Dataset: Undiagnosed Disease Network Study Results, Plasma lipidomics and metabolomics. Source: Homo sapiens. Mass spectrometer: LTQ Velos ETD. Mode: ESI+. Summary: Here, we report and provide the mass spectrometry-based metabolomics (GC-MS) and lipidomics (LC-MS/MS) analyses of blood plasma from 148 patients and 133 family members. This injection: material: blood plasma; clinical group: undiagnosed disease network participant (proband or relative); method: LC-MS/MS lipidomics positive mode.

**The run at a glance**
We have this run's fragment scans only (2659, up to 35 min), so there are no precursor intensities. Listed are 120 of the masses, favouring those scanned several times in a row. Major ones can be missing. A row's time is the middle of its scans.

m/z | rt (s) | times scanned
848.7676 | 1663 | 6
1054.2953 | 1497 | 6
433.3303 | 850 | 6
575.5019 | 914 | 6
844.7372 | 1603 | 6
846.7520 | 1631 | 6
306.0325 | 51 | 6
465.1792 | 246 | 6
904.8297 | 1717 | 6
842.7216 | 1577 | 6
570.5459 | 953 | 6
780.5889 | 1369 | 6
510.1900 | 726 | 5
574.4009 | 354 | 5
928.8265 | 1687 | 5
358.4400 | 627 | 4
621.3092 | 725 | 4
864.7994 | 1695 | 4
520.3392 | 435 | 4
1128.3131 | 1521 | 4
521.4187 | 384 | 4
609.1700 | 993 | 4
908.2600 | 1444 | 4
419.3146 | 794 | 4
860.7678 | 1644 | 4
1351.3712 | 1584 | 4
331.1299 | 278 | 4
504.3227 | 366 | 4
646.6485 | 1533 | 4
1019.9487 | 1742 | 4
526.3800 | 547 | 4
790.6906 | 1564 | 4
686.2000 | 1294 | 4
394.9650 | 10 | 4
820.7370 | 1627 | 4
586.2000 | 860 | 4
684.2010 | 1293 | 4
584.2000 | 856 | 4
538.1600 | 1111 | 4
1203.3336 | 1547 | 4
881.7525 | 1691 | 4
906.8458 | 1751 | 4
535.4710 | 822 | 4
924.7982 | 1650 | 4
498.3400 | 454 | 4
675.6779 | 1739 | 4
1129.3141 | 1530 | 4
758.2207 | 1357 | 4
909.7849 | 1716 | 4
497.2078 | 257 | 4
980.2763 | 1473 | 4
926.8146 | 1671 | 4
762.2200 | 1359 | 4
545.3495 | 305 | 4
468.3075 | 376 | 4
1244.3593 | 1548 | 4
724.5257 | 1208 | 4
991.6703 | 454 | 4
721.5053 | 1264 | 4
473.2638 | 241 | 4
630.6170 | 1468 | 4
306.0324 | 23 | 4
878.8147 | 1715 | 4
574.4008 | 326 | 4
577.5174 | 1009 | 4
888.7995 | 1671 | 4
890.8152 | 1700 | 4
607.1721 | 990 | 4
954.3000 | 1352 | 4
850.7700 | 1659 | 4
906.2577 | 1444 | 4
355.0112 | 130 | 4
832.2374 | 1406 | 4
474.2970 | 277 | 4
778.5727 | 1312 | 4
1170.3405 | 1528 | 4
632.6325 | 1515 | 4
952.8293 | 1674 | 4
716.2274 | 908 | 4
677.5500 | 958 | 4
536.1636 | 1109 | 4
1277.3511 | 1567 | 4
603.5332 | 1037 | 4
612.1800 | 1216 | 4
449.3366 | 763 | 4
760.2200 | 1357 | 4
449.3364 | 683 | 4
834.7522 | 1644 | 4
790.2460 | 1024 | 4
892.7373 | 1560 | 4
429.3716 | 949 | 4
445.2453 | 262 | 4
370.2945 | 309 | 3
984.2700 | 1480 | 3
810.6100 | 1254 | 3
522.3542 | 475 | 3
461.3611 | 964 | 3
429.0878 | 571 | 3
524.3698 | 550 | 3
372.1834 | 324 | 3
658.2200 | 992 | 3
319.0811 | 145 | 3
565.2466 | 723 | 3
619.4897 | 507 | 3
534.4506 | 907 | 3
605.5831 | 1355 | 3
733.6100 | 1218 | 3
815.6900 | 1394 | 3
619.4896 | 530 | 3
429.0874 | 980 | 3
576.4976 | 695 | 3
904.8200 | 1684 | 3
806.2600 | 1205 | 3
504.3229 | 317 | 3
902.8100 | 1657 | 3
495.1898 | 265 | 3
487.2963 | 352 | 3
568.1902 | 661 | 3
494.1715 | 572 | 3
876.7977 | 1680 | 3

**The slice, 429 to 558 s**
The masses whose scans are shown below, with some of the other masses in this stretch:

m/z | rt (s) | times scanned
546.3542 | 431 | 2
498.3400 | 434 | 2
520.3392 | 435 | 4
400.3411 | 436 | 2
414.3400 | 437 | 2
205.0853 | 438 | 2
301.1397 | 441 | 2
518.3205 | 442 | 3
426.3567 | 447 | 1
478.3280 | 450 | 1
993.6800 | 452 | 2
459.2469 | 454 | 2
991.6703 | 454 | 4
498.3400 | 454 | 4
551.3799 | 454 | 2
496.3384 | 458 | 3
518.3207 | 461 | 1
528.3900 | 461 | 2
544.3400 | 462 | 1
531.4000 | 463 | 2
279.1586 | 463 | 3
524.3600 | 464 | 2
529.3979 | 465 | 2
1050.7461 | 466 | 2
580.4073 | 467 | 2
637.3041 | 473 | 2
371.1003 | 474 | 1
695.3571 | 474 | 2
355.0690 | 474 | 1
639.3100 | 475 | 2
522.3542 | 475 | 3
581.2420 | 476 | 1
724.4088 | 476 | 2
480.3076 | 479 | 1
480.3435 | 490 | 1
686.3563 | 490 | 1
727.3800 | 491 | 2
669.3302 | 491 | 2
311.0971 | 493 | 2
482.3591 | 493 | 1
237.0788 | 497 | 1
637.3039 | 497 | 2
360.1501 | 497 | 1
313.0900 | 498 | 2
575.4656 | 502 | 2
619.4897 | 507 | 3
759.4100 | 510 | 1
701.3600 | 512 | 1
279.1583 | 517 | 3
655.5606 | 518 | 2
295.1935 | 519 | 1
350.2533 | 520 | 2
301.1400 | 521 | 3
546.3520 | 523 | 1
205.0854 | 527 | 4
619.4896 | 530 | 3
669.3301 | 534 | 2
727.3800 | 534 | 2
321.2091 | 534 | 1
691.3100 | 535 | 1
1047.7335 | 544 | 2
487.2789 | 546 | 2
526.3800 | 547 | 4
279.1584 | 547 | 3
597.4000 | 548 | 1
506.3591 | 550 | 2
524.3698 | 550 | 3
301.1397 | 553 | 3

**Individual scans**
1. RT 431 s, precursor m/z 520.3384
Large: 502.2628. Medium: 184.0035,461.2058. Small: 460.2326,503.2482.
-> Composition C26H51NO7P+; not identified further. A better scan would help confirm this. Much of the strong signal is not assigned to this ion.

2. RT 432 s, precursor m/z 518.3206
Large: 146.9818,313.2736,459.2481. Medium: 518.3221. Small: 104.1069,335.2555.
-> A weak lead: LPC 16:0, C24H50NO7P, [M+Na]+. (p = 0.64).
Peak assignments: 146.9818 = C2H5NaO4P+; 313.2736 = C19H37O3+; 459.2481 = C21H41NaO7P+ (loss of C3H9N); 518.3221 = C24H50NNaO7P+ precursor

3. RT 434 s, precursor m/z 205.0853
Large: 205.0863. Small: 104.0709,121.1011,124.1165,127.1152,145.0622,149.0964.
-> Best ion formula, uncertain: C12H13O3+.

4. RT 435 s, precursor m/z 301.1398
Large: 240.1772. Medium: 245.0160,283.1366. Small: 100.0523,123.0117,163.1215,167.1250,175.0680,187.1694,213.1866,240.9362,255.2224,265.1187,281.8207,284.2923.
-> Composition C16H22NaO4+; not identified further. Another ion of the same compound would help confirm this. Much of the strong signal is not assigned to this ion.

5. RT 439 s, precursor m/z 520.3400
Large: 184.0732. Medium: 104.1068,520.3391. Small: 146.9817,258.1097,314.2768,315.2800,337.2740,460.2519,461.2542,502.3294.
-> Ion C26H51NO7P+, likely [M+H]+ of C26H50NO7P; structure open. (p = 0.96).
Peak assignments: 104.1068 = C5H14NO+; 184.0732 = C5H15NO4P+; 502.3294 = C26H49NO6P+ (loss of H2O); 520.3391 = C26H51NO7P+ precursor

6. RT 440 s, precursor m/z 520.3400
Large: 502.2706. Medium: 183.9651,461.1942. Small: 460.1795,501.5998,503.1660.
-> Composition C26H51NO7P+; not identified further. A better scan would help confirm this. Much of the strong signal is not assigned to this ion.

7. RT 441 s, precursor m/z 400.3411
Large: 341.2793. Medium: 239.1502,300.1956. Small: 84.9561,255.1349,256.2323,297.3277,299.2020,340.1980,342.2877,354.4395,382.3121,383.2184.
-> Best ion formula, uncertain: C23H46NO4+. Much of the strong signal is not assigned to this ion.

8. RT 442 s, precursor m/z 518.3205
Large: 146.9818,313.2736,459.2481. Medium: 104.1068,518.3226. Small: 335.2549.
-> A weak lead: LPC 16:0, C24H50NO7P, [M+Na]+. (p = 0.64).
Peak assignments: 104.1068 = C5H14NO+; 146.9818 = C2H5NaO4P+; 313.2736 = C19H37O3+; 459.2481 = C21H41NaO7P+ (loss of C3H9N); 518.3226 = C24H50NNaO7P+ precursor

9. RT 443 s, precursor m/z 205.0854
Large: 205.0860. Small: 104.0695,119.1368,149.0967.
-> Best ion formula, uncertain: C12H13O3+. A better scan would help confirm this.

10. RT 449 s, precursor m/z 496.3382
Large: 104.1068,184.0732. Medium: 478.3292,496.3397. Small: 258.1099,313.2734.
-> [M+H]+ of LPC 16:0, C24H50NO7P (rule-based lipid annotation). The spectrum gives chain length, not branching or attachment site.
Peak assignments: 104.1068 = C5H14NO+; 184.0732 = C5H15NO4P+; 478.3292 = C24H49NO6P+ (loss of H2O); 496.3397 = C24H51NO7P+ precursor

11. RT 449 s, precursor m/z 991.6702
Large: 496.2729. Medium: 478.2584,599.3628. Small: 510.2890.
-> Appears at about the same time as scan 10, and the two masses fit one molecule, C24H50NO7P, as [M+H]+ there and [2M+H]+ here. That would make the ion C48H101N2O14P2+.
Peak assignments: 478.2584 = C29H36NO5+; 496.2729 = C26H44NO4P2+

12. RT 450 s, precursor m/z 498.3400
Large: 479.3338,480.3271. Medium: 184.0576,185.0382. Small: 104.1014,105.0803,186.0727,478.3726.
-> Best ion formula, uncertain: C27H48NO7+. A better scan would help confirm this.

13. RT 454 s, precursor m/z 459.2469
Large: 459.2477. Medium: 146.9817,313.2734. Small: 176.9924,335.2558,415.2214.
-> [M+Na]+ of C21H41O7P; a weak lead is C=COP(=O)(O)OCC(O)COC(=O)CCCCCCCCCCCCCCC or something close to it. (p = 0.51).
Structure candidates for C21H41O7P [M+Na]+, most likely first: C=COP(=O)(O)OCC(O)COC(=O)CCCCCCCCCCCCCCC 25%; CCCCCCCCCCCCCCCC(=O)OCC(O)COP1(=O)OCCO1 (in silico) 10%; none of these 65%
Peak assignments: 146.9817 = C2H5NaO4P+; 313.2734 = C19H37O3+; 415.2214 = C19H37NaO6P+ (loss of C2H4O); 459.2477 = C21H41NaO7P+ precursor

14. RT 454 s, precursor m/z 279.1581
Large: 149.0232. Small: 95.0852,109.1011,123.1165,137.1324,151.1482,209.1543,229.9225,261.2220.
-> [M+H]+ of C16H22O4; a weak lead is Dibutyl phthalate, CCCCOC(=O)c1ccccc1C(=O)OCCCC or something close to it. (p = 0.50). Likely class: Benzene and substituted derivatives.
Peak assignments: 95.0852 = C7H11+; 109.1011 = C8H13+; 123.1165 = C9H15+; 137.1324 = C10H17+; 149.0232 = C8H5O3+

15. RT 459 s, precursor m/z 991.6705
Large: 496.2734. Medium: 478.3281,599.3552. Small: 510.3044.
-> Comes out with scan 10, and the two masses fit one molecule, C24H50NO7P, as [M+H]+ there and [2M+H]+ here. The ion is then C48H101N2O14P2+.
Peak assignments: 478.3281 = C24H49NO6P+; 599.3552 = C28H56O11P+

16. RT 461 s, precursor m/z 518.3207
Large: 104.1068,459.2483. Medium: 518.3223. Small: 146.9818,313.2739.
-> This mass peaks at the same time as that of scan 10, and the two masses fit one molecule, C24H50NO7P, as [M+H]+ there and [M+Na]+ here. Probably LPC 16:0, C24H50NO7P, as [M+Na]+. (p = 0.73).
Peak assignments: 104.1068 = C5H14NO+; 146.9818 = C2H5NaO4P+; 313.2739 = C19H37O3+; 459.2483 = C21H41NaO7P+ (loss of C3H9N); 518.3223 = C24H50NNaO7P+ precursor

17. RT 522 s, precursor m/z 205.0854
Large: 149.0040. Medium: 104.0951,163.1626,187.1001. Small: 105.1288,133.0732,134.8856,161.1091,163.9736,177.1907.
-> Best ion formula, uncertain: C12H13O3+. A better scan would help confirm this. Much of the strong signal is not assigned to this ion.

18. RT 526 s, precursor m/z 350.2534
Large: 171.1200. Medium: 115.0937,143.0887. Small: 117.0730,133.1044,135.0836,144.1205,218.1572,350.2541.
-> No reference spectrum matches. Candidate ion formulas, none certain: C18H40NOS2+ 0.18.

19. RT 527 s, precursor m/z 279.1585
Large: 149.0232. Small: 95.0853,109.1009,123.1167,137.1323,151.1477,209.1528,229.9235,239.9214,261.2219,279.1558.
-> [M+H]+ of C16H22O4; a weak lead is Dibutyl phthalate, CCCCOC(=O)c1ccccc1C(=O)OCCCC or something close to it. (p = 0.50).
Peak assignments: 95.0853 = C7H11+; 109.1009 = C8H13+; 123.1167 = C9H15+; 137.1323 = C10H17+; 149.0232 = C8H5O3+; 279.1558 = C16H23O4+ precursor

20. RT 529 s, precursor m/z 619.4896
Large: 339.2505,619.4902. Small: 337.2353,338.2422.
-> Best ion formula, uncertain: C36H68NaO6+. A better scan would help confirm this. (p = 0.84).
Peak assignments: 337.2353 = C18H34NaO4+; 339.2505 = C18H36NaO4+; 619.4902 = C36H68NaO6+ precursor

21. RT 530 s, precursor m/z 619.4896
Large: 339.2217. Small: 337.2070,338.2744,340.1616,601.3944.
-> Best ion formula, uncertain: C36H68NaO6+. A better scan would help confirm this. Much of the strong signal is not assigned to this ion.

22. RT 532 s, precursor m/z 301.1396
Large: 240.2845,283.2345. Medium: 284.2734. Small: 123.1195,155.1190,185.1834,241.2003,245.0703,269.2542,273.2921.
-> Best ion formula, uncertain: C16H22NaO4+. A better scan would help confirm this. Much of the strong signal is not assigned to this ion.

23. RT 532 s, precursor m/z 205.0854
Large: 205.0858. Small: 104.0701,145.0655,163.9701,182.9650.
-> Best ion formula, uncertain: C12H13O3+. A better scan would help confirm this.

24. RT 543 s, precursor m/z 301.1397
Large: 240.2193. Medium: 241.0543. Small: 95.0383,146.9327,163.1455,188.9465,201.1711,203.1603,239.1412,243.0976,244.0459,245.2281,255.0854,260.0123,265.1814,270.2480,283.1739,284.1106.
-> Best ion formula, uncertain: C16H22NaO4+. A better scan would help confirm this. Much of the strong signal is not assigned to this ion.

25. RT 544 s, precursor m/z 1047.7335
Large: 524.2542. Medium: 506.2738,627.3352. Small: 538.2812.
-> Best ion formula, uncertain: C52H109N2O14P2+. A better scan would help confirm this. Much of the strong signal is not assigned to this ion.

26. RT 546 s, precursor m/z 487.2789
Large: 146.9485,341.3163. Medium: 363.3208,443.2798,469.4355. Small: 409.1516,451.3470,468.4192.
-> Best ion formula, uncertain: C23H45NaO7P+. A better scan would help confirm this.

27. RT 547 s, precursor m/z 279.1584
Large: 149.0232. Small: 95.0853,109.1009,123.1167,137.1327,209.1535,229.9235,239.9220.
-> [M+H]+ of C16H22O4; a weak lead is Dibutyl phthalate, CCCCOC(=O)c1ccccc1C(=O)OCCCC or something close to it. (p = 0.50). Likely class: Benzene and substituted derivatives.
Peak assignments: 95.0853 = C7H11+; 109.1009 = C8H13+; 149.0232 = C8H5O3+

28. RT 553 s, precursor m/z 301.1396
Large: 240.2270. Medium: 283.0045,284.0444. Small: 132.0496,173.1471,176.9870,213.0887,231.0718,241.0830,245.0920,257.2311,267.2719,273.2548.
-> Best ion formula, uncertain: C16H22NaO4+. Another ion of the same compound would help confirm this. Much of the strong signal is not assigned to this ion.

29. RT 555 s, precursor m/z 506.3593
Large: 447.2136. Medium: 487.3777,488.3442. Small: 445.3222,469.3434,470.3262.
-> Best ion formula, uncertain: C26H53NO6P+. Much of the strong signal is not assigned to this ion.

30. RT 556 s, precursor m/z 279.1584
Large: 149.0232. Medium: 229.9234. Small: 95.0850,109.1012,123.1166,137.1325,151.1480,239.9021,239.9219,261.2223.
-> [M+H]+ of C16H22O4; a weak lead is Dibutyl phthalate, CCCCOC(=O)c1ccccc1C(=O)OCCCC or something close to it. (p = 0.50).
Peak assignments: 95.0850 = C7H11+; 109.1012 = C8H13+; 149.0232 = C8H5O3+

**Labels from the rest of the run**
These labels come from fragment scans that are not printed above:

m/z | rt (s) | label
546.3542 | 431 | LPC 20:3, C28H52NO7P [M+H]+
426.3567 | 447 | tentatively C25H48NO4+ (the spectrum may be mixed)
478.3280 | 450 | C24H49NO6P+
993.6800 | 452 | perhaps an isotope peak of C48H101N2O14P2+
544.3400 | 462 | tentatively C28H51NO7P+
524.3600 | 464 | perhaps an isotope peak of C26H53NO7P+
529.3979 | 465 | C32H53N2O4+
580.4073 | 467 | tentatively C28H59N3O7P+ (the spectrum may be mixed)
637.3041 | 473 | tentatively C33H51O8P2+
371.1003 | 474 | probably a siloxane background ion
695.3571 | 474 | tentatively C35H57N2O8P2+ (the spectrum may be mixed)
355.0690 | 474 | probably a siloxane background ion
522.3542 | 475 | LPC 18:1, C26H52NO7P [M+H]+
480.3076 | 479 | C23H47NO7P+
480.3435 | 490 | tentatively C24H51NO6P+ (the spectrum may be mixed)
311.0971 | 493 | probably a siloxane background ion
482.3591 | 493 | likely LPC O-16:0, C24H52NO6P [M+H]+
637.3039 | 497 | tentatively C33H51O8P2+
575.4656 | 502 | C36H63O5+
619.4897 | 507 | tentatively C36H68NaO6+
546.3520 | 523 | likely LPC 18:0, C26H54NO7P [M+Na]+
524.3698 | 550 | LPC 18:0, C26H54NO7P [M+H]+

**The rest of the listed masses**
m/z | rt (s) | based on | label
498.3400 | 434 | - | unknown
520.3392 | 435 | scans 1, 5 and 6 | probably C26H50NO7P [M+H]+
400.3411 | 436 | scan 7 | tentatively C23H46NO4+ (the spectrum may be mixed)
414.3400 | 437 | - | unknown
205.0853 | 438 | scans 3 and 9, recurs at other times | tentatively C12H13O3+ (perhaps background, or a peak's tail)
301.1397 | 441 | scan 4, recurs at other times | probably C16H22NaO4+ (the spectrum may be mixed) (perhaps background, or a peak's tail)
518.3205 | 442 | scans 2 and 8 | tentatively LPC 16:0, C24H50NO7P [M+Na]+
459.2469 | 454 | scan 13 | tentatively C=COP(=O)(O)OCC(O)COC(=O)CCCCCCCCCCCCCCC or an isomer, C21H41O7P [M+Na]+
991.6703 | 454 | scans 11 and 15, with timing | probably [2M+H]+ of the molecule that gives 496.3384 (LPC 16:0)
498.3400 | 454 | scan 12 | tentatively C27H48NO7+
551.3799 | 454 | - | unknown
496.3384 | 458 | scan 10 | LPC 16:0, C24H50NO7P [M+H]+
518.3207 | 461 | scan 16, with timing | probably [M+Na]+ of the molecule that gives 496.3384 (LPC 16:0)
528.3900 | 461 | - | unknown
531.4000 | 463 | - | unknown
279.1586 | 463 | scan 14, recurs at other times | tentatively Dibutyl phthalate or an isomer, C16H22O4 [M+H]+, usually a lab contaminant (perhaps background, or a peak's tail)
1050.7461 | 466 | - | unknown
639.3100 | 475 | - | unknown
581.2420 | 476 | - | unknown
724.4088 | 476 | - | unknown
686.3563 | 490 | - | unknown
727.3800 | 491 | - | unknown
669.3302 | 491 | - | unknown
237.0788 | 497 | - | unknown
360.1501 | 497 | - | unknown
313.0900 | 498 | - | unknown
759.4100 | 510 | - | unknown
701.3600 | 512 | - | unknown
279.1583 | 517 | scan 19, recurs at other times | tentatively Dibutyl phthalate or an isomer, C16H22O4 [M+H]+, usually a lab contaminant (perhaps background, or a peak's tail)
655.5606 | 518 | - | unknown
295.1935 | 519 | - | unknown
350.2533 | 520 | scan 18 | unknown
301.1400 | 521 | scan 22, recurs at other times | tentatively C16H22NaO4+ (the spectrum may be mixed) (perhaps background, or a peak's tail)
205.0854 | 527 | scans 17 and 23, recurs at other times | tentatively C12H13O3+ (the spectrum may be mixed) (perhaps background, or a peak's tail)
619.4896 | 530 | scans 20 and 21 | tentatively C36H68NaO6+
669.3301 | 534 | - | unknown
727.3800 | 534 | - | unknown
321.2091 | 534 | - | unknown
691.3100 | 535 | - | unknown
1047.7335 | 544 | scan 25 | tentatively C52H109N2O14P2+ (the spectrum may be mixed)
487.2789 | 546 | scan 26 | tentatively C23H45NaO7P+
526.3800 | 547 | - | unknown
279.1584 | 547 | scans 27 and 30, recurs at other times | tentatively Dibutyl phthalate or an isomer, C16H22O4 [M+H]+, usually a lab contaminant (perhaps background, or a peak's tail)
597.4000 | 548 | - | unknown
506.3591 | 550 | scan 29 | tentatively C26H53NO6P+ (the spectrum may be mixed)
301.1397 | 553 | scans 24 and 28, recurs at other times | tentatively C16H22NaO4+ (the spectrum may be mixed) (perhaps background, or a peak's tail)

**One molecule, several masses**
- At 458 s, 3 masses probably come from one molecule, LPC 16:0 (C24H50NO7P): 496.3384 [M+H]+, 518.3207 [M+Na]+ and 991.6703 [2M+H]+.